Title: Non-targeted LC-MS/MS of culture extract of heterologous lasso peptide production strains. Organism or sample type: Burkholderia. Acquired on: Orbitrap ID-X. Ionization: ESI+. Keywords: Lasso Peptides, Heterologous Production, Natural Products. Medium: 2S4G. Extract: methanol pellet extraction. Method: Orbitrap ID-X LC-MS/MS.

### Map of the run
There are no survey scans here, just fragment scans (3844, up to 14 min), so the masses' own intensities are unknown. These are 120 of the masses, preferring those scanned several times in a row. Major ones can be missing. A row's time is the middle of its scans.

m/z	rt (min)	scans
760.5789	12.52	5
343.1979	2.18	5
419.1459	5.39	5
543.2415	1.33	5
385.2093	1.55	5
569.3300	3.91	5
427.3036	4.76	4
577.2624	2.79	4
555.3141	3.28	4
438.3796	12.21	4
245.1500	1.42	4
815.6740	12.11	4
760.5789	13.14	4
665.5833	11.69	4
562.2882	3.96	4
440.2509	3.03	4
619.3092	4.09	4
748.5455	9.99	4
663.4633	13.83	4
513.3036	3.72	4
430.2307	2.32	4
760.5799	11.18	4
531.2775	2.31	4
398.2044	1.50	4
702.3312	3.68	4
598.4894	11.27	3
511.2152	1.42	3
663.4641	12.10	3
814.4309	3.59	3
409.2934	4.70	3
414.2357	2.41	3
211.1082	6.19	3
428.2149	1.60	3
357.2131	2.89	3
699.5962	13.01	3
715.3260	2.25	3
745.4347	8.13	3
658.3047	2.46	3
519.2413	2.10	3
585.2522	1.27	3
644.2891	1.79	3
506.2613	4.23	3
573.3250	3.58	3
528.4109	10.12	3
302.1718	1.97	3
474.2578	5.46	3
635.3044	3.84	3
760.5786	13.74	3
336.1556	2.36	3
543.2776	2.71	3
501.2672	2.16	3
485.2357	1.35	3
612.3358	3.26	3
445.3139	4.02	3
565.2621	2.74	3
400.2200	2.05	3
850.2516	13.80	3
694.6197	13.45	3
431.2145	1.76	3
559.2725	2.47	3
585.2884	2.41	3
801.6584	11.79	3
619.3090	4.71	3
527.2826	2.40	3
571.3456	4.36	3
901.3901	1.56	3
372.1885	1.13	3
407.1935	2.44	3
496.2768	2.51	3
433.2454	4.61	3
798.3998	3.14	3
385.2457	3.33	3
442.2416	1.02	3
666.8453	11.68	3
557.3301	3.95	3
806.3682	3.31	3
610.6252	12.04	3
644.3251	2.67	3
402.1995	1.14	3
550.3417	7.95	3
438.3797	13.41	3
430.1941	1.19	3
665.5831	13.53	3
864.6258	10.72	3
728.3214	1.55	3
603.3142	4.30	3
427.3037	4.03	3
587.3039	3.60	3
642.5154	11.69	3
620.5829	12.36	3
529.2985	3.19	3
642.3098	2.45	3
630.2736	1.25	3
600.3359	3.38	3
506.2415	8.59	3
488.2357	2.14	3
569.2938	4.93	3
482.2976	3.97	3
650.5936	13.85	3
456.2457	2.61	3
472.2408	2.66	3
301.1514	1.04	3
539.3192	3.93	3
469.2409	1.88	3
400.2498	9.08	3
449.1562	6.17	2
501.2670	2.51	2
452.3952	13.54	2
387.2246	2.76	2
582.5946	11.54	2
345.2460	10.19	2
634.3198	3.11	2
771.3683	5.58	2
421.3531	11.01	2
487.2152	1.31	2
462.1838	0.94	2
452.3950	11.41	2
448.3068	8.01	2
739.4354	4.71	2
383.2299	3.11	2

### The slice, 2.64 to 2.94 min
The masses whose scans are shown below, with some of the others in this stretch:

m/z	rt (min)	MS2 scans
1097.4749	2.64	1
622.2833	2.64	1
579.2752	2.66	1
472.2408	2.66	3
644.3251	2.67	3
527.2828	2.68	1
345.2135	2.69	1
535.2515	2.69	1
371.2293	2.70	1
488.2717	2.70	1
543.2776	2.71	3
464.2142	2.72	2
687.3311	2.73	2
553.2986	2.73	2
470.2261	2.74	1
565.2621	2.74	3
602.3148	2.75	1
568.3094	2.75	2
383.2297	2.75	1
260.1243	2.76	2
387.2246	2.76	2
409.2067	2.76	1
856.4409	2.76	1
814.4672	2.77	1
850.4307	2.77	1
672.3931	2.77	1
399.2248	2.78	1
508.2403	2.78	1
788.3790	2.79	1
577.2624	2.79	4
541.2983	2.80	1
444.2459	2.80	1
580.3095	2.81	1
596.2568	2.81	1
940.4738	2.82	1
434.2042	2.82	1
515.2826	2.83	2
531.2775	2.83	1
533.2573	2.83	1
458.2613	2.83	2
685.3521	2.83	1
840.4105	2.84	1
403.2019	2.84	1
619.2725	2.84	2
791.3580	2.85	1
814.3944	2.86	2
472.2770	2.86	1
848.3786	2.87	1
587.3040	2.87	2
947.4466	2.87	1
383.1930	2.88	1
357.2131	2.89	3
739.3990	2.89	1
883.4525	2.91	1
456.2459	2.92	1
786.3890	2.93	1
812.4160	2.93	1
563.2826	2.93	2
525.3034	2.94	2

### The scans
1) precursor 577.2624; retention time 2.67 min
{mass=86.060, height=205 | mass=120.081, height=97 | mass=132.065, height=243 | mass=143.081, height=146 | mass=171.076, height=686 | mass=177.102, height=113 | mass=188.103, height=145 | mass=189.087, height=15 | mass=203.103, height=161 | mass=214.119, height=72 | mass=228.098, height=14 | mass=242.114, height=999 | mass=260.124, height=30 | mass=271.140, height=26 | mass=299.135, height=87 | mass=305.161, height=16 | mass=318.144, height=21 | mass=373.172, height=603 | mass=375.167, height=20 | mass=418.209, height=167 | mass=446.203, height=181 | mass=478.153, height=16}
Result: Likely formula C26H36N6O9 ([M+H]+, ion C26H37N6O9+).
Peak assignments: 86.060 C4H8NO+; 120.081 C8H10N+; 132.065 C5H10NO3+; 143.081 C6H11N2O2+; 171.076 C7H11N2O3+; 177.102 C10H13N2O+; 188.103 C7H14N3O3+; 203.103 C8H15N2O4+; 214.119 C9H16N3O3+; 242.114 C10H16N3O4+; 299.135 C12H19N4O5+; 373.172 C15H25N4O7+; 446.203 C21H28N5O6+

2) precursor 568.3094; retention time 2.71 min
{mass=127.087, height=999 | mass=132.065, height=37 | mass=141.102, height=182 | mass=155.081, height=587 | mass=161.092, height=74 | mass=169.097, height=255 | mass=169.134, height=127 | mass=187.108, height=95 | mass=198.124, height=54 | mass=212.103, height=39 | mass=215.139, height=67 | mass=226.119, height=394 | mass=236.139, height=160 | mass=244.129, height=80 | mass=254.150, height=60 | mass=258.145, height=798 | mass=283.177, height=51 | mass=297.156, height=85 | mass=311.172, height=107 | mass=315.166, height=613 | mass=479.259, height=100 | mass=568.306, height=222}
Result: Best ion formula, uncertain: C25H42N7O8+.
Peak assignments: 127.087 C6H11N2O+; 141.102 C7H13N2O+; 155.081 C7H11N2O2+; 161.092 C6H13N2O3+; 169.097 C8H13N2O2+; 169.134 C9H17N2O+; 187.108 C8H15N2O3+; 198.124 C9H16N3O2+; 215.139 C10H19N2O3+; 226.119 C10H16N3O3+; 236.139 C12H18N3O2+; 244.129 C10H18N3O4+; 254.150 C12H20N3O3+; 258.145 C11H20N3O4+; 283.177 C13H23N4O3+; 311.172 C14H23N4O4+; 315.166 C13H23N4O5+; 568.306 C25H42N7O8+ precursor

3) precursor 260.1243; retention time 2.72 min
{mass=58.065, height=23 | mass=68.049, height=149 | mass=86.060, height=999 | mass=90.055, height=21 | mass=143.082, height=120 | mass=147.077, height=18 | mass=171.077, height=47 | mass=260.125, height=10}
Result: Ion formula C10H18N3O5+; adduct and structure open. Likely class: Carboxylic acids and derivatives.
Peak assignments: 68.049 C4H6N+; 86.060 C4H8NO+; 143.082 C6H11N2O2+; 171.077 C7H11N2O3+; 260.125 C10H18N3O5+ precursor

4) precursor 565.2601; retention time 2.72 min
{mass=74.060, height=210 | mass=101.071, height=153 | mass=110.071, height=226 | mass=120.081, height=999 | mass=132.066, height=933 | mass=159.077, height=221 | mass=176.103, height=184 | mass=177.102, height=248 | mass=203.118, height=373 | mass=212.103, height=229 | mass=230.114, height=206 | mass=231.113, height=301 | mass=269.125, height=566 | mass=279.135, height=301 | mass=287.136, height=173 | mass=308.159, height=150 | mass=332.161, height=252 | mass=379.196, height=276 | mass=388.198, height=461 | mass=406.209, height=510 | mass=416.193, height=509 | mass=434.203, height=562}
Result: Likely formula C25H36N6O9 ([M+H]+, ion C25H37N6O9+).
Peak assignments: 74.060 C3H8NO+; 101.071 C4H9N2O+; 110.071 C5H8N3+; 120.081 C8H10N+; 132.066 C5H10NO3+; 159.077 C6H11N2O3+; 176.103 C6H14N3O3+; 177.102 C10H13N2O+; 203.118 C12H15N2O+; 212.103 C9H14N3O3+; 230.114 C9H16N3O4+; 231.113 C13H15N2O2+; 269.125 C11H17N4O4+; 287.136 C11H19N4O5+; 332.161 C17H22N3O4+; 379.196 C17H31O9+; 388.198 C19H26N5O4+; 434.203 C20H28N5O6+

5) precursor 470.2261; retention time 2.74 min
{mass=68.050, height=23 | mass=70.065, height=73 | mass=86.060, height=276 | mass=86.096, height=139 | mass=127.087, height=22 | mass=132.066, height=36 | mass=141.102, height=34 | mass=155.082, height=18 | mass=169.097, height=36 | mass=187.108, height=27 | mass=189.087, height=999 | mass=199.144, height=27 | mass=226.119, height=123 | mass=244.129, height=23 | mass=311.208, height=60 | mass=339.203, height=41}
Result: Low-mass fragments fit 86.096 C5H12N+, 86.060 C4H8NO+, 70.065 C4H8N+.

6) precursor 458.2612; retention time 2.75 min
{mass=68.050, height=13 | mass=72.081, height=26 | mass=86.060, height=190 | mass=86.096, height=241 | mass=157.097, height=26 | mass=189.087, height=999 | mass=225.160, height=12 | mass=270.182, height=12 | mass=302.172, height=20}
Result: Ion formula C20H36N5O7+; adduct and structure open. Likely class: Carboxylic acids and derivatives.
Peak assignments: 86.060 C4H8NO+; 86.096 C5H12N+; 189.087 C7H13N2O4+

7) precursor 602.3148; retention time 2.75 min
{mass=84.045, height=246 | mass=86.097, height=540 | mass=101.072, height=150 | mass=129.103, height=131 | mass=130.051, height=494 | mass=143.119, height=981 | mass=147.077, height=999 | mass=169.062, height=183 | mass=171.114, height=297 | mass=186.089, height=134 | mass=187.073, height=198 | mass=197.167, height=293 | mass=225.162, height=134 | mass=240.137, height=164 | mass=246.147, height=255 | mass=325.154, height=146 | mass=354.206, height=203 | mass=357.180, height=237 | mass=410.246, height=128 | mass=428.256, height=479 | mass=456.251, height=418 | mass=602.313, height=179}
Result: Low-mass fragments fit 101.072 C4H9N2O+, 86.097 C5H12N+, 84.045 C4H6NO+. Commonly read as 86.097 (leucine or isoleucine immonium), 84.045 (glutamate or glutamine fragment), though other structures fit.

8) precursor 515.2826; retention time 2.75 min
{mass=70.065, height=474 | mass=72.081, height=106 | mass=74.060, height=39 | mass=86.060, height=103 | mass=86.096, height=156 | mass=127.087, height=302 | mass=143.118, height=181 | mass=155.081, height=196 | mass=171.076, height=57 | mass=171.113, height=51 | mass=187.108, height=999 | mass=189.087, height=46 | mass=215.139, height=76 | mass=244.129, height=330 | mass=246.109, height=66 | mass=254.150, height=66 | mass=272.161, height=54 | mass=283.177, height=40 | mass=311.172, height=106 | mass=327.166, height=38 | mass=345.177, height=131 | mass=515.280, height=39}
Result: Likely formula C22H38N6O8 ([M+H]+, ion C22H39N6O8+). A better scan would help confirm this.
Peak assignments: 70.065 C4H8N+; 72.081 C4H10N+; 86.060 C4H8NO+; 86.096 C5H12N+; 127.087 C6H11N2O+; 143.118 C7H15N2O+; 155.081 C7H11N2O2+; 171.076 C7H11N2O3+; 171.113 C8H15N2O2+; 187.108 C8H15N2O3+; 189.087 C7H13N2O4+; 215.139 C10H19N2O3+; 244.129 C10H18N3O4+; 246.109 C9H16N3O5+; 254.150 C12H20N3O3+; 272.161 C12H22N3O4+; 311.172 C14H23N4O4+; 345.177 C14H25N4O6+; 515.280 C22H39N6O8+ precursor

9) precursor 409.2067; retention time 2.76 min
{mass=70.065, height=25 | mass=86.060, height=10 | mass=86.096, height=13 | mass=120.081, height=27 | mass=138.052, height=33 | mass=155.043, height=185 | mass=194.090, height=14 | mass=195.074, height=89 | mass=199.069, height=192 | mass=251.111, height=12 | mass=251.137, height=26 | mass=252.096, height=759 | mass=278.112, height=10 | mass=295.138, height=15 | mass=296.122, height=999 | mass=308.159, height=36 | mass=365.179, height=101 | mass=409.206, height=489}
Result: Likely formula C17H30N4O6 ([M+Na]+, ion C17H30N4NaO6+). Likely class: Polypeptides. Another ion of the same compound would help confirm this.
Peak assignments: 155.043 C4H8N2NaO3+; 195.074 C7H12N2NaO3+; 199.069 C6H12N2NaO4+; 252.096 C9H15N3NaO4+; 296.122 C11H19N3NaO5+; 365.179 C15H26N4NaO5+; 409.206 C17H30N4NaO6+ precursor

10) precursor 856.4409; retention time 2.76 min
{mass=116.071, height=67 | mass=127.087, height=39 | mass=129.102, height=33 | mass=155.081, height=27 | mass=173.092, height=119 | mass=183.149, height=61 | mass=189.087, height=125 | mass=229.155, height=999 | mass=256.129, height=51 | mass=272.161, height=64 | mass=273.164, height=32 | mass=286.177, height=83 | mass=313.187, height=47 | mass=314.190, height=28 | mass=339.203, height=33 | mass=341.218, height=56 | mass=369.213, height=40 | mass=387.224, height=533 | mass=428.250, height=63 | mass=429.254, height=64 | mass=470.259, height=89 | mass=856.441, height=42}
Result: Low-mass fragments fit 173.092 C7H13N2O3+, 116.071 C5H10NO2+.

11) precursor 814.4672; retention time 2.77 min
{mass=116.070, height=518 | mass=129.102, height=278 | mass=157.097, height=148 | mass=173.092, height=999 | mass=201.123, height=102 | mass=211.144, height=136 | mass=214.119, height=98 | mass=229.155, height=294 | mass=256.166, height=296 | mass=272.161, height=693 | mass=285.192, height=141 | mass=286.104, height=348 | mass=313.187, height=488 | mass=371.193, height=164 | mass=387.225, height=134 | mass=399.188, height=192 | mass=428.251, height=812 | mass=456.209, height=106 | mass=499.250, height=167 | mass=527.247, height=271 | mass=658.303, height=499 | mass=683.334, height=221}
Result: Likely formula C18H30N4O6 ([2M+NH4]+, ion C36H64N9O12+). Another ion of the same compound would help confirm this.
Peak assignments: 116.070 C5H10NO2+; 129.102 C6H13N2O+; 157.097 C7H13N2O2+; 173.092 C7H13N2O3+; 201.123 C9H17N2O3+; 211.144 C11H19N2O2+; 214.119 C9H16N3O3+; 229.155 C11H21N2O3+; 256.166 C12H22N3O3+; 285.192 C13H25N4O3+; 658.303 C27H44N7O12+; 683.334 C29H47N8O11+

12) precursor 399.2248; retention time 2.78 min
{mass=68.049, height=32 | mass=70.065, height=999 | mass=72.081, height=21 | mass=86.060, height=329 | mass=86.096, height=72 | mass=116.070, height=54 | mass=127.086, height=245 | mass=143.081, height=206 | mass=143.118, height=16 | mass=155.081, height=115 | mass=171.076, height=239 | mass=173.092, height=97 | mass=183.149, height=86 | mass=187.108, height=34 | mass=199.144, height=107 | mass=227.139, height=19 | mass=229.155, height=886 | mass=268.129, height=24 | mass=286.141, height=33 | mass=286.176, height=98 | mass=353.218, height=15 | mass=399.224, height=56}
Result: Likely formula C18H30N4O6 ([M+H]+, ion C18H31N4O6+).
Peak assignments: 70.065 C4H8N+; 86.060 C4H8NO+; 86.096 C5H12N+; 116.070 C5H10NO2+; 127.086 C6H11N2O+; 143.081 C6H11N2O2+; 155.081 C7H11N2O2+; 171.076 C7H11N2O3+; 173.092 C7H13N2O3+; 183.149 C10H19N2O+; 199.144 C10H19N2O2+; 229.155 C11H21N2O3+; 286.176 C13H24N3O4+; 399.224 C18H31N4O6+ precursor

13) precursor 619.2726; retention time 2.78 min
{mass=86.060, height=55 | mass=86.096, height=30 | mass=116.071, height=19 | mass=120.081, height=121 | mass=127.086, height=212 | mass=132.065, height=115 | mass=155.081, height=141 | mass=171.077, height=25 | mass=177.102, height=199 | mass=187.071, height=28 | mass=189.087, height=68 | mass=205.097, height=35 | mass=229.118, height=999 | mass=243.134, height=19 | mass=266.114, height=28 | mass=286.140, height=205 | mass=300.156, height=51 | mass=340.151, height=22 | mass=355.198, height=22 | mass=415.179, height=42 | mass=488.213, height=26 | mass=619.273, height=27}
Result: Low-mass fragments fit 155.081 C7H11N2O2+, 132.065 C5H10NO3+, 127.086 C6H11N2O+, 120.081 C8H10N+, 86.060 C4H8NO+.

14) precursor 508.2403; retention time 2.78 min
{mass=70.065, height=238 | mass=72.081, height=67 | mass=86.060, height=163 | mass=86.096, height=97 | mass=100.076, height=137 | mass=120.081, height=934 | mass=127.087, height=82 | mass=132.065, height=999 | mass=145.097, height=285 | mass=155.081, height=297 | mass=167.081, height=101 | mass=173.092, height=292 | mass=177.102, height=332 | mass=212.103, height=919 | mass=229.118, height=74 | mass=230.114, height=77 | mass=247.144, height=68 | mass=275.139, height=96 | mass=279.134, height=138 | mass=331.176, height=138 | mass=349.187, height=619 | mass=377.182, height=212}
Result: Formula candidates: C23H34N5O8+ 0.08. Low-mass fragments fit 173.092 C7H13N2O3+, 167.081 C8H11N2O2+, 155.081 C7H11N2O2+, 145.097 C6H13N2O2+, 132.065 C5H10NO3+, 127.087 C6H11N2O+, 120.081 C8H10N+, 100.076 C5H10NO+, 86.096 C5H12N+, 86.060 C4H8NO+, 72.081 C4H10N+, 70.065 C4H8N+. Commonly read as 120.081 (phenylalanine immonium), 70.065 (proline immonium), though other structures fit.

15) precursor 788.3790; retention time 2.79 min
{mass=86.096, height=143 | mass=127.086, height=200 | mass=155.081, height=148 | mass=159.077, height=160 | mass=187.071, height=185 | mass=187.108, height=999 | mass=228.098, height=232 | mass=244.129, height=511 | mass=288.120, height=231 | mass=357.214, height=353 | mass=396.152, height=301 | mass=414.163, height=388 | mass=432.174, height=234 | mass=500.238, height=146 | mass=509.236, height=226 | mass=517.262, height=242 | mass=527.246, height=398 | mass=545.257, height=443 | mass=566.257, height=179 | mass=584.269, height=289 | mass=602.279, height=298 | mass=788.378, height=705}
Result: Low-mass fragments fit 159.077 C6H11N2O3+, 155.081 C7H11N2O2+, 127.086 C6H11N2O+, 86.096 C5H12N+.

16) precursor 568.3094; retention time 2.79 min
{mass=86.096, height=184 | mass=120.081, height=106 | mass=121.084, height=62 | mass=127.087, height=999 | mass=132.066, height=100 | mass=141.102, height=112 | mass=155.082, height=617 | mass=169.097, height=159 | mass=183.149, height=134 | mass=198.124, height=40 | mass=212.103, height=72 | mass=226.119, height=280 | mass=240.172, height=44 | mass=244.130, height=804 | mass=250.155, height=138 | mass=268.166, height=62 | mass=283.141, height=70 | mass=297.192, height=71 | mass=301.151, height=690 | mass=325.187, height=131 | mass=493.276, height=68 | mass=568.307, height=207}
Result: Likely formula C25H41N7O8 ([M+H]+, ion C25H42N7O8+). Likely class: Polypeptides.
Peak assignments: 86.096 C5H12N+; 120.081 C8H10N+; 127.087 C6H11N2O+; 132.066 C5H10NO3+; 141.102 C7H13N2O+; 155.082 C7H11N2O2+; 169.097 C8H13N2O2+; 183.149 C10H19N2O+; 198.124 C9H16N3O2+; 212.103 C9H14N3O3+; 226.119 C10H16N3O3+; 240.172 C12H22N3O2+; 244.130 C10H18N3O4+; 250.155 C13H20N3O2+; 268.166 C13H22N3O3+; 283.141 C12H19N4O4+; 297.192 C14H25N4O3+; 301.151 C12H21N4O5+; 325.187 C15H25N4O4+; 493.276 C23H37N6O6+; 568.307 C25H42N7O8+ precursor

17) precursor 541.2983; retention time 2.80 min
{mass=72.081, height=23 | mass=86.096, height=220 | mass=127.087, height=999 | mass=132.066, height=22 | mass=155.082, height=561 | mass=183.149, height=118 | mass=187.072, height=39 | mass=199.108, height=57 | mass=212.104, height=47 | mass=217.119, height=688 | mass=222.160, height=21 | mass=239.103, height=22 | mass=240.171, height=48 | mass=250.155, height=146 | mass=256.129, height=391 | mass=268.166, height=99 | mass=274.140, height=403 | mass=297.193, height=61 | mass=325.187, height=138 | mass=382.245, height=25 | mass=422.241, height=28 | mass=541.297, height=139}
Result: Likely formula C24H40N6O8 ([M+H]+, ion C24H41N6O8+). Likely class: Polypeptides.
Peak assignments: 86.096 C5H12N+; 127.087 C6H11N2O+; 155.082 C7H11N2O2+; 183.149 C10H19N2O+; 199.108 C9H15N2O3+; 212.104 C9H14N3O3+; 240.171 C12H22N3O2+; 250.155 C13H20N3O2+; 256.129 C11H18N3O4+; 268.166 C13H22N3O3+; 274.140 C11H20N3O5+; 297.193 C14H25N4O3+; 325.187 C15H25N4O4+; 541.297 C24H41N6O8+ precursor

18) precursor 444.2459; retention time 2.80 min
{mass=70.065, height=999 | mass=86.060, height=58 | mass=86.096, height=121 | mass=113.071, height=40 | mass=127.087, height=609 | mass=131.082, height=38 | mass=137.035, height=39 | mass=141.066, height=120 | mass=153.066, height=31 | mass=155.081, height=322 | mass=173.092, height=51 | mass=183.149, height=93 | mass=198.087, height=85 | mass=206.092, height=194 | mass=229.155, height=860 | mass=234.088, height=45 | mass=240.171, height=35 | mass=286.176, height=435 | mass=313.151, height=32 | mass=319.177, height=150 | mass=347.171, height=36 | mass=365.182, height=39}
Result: Likely formula C19H33N5O7 ([M+H]+, ion C19H34N5O7+). Likely class: Polypeptides.
Peak assignments: 70.065 C4H8N+; 86.060 C4H8NO+; 86.096 C5H12N+; 113.071 C5H9N2O+; 127.087 C6H11N2O+; 141.066 C6H9N2O2+; 155.081 C7H11N2O2+; 173.092 C7H13N2O3+; 183.149 C10H19N2O+; 198.087 C8H12N3O3+; 206.092 C10H12N3O2+; 229.155 C11H21N2O3+; 234.088 C11H12N3O3+; 286.176 C13H24N3O4+

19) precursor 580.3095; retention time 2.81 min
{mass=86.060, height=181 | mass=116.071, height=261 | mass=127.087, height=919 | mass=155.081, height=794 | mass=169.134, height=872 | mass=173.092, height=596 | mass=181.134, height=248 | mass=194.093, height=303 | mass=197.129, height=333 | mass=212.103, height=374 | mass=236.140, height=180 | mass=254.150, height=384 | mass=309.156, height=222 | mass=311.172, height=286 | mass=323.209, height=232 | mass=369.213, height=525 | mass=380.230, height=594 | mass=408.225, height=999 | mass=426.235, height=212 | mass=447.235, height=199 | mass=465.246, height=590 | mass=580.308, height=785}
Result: Best ion formula, uncertain: C26H42N7O8+. Another ion of the same compound would help confirm this.
Peak assignments: 86.060 C4H8NO+; 116.071 C5H10NO2+; 127.087 C6H11N2O+; 155.081 C7H11N2O2+; 169.134 C9H17N2O+; 173.092 C7H13N2O3+; 181.134 C10H17N2O+; 194.093 C9H12N3O2+; 197.129 C10H17N2O2+; 212.103 C9H14N3O3+; 236.140 C12H18N3O2+; 254.150 C12H20N3O3+; 309.156 C14H21N4O4+; 311.172 C14H23N4O4+; 323.209 C16H27N4O3+; 369.213 C17H29N4O5+; 380.230 C18H30N5O4+; 408.225 C19H30N5O5+; 426.235 C19H32N5O6+; 447.235 C21H31N6O5+; 465.246 C21H33N6O6+; 580.308 C26H42N7O8+ precursor

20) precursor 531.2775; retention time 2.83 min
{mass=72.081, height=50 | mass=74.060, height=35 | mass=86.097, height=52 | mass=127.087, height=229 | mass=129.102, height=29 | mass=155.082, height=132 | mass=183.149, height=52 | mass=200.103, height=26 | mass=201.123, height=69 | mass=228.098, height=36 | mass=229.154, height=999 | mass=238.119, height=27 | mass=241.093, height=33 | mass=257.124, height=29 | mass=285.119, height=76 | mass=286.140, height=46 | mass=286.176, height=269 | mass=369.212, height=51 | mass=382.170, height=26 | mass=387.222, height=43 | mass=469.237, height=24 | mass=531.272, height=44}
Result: Likely formula C22H38N6O9 ([M+H]+, ion C22H39N6O9+). Likely class: Polypeptides. A better scan would help confirm this.
Peak assignments: 72.081 C4H10N+; 86.097 C5H12N+; 127.087 C6H11N2O+; 155.082 C7H11N2O2+; 183.149 C10H19N2O+; 201.123 C9H17N2O3+; 229.154 C11H21N2O3+; 286.140 C12H20N3O5+; 286.176 C13H24N3O4+; 369.212 C16H33O9+; 531.272 C22H39N6O9+ precursor

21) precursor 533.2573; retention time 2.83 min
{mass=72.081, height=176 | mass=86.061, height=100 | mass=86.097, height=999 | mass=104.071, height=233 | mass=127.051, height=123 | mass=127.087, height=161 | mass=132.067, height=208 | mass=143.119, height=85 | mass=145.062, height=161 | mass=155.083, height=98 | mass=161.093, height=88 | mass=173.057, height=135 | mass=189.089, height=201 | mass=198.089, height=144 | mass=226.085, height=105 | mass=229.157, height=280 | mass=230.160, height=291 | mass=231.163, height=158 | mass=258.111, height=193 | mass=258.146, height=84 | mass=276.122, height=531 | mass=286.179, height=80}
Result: Low-mass fragments fit 86.097 C5H12N+, 86.061 C4H8NO+, 72.081 C4H10N+. Commonly read as 86.097 (leucine or isoleucine immonium), though other structures fit.

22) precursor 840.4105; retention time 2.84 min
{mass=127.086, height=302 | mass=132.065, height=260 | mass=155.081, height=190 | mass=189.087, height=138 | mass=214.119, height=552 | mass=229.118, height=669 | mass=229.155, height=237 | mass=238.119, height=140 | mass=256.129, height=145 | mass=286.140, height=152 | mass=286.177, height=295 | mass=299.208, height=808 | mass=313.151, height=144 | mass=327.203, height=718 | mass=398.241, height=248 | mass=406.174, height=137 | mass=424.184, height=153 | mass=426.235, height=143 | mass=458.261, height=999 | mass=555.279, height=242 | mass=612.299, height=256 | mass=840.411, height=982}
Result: Low-mass fragments fit 132.065 C5H10NO3+.

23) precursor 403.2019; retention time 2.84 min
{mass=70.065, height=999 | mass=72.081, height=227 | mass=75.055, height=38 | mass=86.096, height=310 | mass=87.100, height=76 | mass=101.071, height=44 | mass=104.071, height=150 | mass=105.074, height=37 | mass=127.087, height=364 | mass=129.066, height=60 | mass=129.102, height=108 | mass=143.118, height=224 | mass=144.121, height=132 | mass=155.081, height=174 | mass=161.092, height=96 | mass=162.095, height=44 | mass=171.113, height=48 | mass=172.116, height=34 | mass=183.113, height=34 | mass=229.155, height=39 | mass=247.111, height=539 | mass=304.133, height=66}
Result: Likely formula C17H30N4O5S ([M+H]+, ion C17H31N4O5S+).
Peak assignments: 70.065 C4H8N+; 72.081 C4H10N+; 86.096 C5H12N+; 101.071 C4H9N2O+; 104.071 C4H10NO2+; 127.087 C6H11N2O+; 129.066 C5H9N2O2+; 129.102 C6H13N2O+; 143.118 C7H15N2O+; 155.081 C7H11N2O2+; 161.092 C6H13N2O3+; 171.113 C8H15N2O2+; 247.111 C10H19N2O3S+; 304.133 C12H22N3O4S+

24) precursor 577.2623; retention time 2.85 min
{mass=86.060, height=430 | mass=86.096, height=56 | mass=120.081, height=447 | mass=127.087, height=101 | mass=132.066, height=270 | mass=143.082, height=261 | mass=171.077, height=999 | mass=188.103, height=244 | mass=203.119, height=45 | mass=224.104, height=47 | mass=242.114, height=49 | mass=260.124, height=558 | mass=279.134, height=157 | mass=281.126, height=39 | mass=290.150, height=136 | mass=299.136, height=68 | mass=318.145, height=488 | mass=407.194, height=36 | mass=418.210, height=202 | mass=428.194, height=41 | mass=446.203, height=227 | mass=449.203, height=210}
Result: Likely formula C26H36N6O9 ([M+H]+, ion C26H37N6O9+).
Peak assignments: 86.060 C4H8NO+; 86.096 C5H12N+; 120.081 C8H10N+; 127.087 C6H11N2O+; 132.066 C5H10NO3+; 143.082 C6H11N2O2+; 171.077 C7H11N2O3+; 188.103 C7H14N3O3+; 203.119 C12H15N2O+; 224.104 C10H14N3O3+; 242.114 C10H16N3O4+; 260.124 C10H18N3O5+; 290.150 C15H20N3O3+; 318.145 C16H20N3O4+; 418.210 C20H28N5O5+; 428.194 C21H26N5O5+; 446.203 C21H28N5O6+; 449.203 C21H29N4O7+

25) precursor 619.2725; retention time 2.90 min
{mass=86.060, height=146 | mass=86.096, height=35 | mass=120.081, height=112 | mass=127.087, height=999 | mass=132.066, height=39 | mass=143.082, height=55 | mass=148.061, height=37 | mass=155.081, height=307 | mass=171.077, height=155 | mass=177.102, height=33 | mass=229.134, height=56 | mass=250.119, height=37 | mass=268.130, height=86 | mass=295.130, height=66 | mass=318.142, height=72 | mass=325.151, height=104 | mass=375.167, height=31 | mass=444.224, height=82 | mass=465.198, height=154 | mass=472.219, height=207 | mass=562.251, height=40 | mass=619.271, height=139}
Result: Best ion formula, uncertain: C28H39N6O10+.
Structure candidates for C28H38N6O10 [M+H]+, most likely first: NCC(=O)N1CCCC1C(=O)N1CCCC1C(=O)NC(Cc1ccc(O)cc1)C(=O)NCC(=O)NC(CCC(=O)O)C(=O)O (in silico) (0.11); something else (0.89)
Peak assignments: 86.060 C4H8NO+; 120.081 C8H10N+; 127.087 C6H11N2O+; 143.082 C6H11N2O2+; 155.081 C7H11N2O2+; 171.077 C7H11N2O3+; 229.134 C14H17N2O+; 268.130 C12H18N3O4+; 318.142 C11H20N5O6+; 465.198 C21H29N4O8+; 562.251 C26H36N5O9+; 619.271 C28H39N6O10+ precursor

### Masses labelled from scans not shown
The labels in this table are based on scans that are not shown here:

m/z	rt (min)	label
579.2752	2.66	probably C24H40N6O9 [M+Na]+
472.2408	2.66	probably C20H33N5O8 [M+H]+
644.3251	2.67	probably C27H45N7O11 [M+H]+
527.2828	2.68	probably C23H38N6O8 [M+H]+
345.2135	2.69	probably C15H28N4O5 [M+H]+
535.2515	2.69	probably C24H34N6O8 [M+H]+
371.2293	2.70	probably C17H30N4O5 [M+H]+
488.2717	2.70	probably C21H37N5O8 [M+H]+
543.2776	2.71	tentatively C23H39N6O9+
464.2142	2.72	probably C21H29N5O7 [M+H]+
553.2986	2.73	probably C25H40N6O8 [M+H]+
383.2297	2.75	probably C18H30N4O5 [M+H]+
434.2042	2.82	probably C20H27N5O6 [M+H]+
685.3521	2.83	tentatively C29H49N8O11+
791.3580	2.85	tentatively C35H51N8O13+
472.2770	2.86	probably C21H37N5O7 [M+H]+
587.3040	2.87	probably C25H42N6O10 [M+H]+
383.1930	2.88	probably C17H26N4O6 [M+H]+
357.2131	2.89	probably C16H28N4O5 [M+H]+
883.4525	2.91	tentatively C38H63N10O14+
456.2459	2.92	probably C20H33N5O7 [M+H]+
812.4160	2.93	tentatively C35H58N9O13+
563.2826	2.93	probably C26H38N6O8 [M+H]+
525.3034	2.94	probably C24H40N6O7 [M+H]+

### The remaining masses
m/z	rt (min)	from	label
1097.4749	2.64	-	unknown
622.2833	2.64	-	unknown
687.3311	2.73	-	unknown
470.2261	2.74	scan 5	unknown
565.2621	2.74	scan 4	probably C25H36N6O9 [M+H]+
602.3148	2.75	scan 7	unknown
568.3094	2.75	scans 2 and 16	probably C25H41N7O8 [M+H]+
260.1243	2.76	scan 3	C10H18N3O5+
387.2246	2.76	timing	probably [M+H]+ of the molecule that gives 409.2067 (C17H30N4O6)
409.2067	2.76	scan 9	probably C17H30N4O6 [M+Na]+
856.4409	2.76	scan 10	unknown
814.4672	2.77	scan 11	probably C18H30N4O6 [2M+NH4]+
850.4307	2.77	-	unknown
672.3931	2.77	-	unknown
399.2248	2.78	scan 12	probably C18H30N4O6 [M+H]+
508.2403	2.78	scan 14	unknown
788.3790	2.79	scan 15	unknown
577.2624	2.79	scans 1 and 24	probably C26H36N6O9 [M+H]+
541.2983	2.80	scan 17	probably C24H40N6O8 [M+H]+
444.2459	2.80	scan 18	probably C19H33N5O7 [M+H]+
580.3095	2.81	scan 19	tentatively C26H42N7O8+
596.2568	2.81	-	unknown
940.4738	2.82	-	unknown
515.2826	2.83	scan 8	probably C22H38N6O8 [M+H]+
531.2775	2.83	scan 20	probably C22H38N6O9 [M+H]+
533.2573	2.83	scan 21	unknown
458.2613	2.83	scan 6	C20H36N5O7+
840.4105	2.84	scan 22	unknown
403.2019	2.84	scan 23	probably C17H30N4O5S [M+H]+
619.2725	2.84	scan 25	tentatively C28H39N6O10+
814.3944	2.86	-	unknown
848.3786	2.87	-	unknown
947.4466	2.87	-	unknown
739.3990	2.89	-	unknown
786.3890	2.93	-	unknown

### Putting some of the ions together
- At 2.76 min, 2 masses probably come from one molecule, C17H30N4O6: 409.2067 [M+Na]+ and 387.2246 [M+H]+.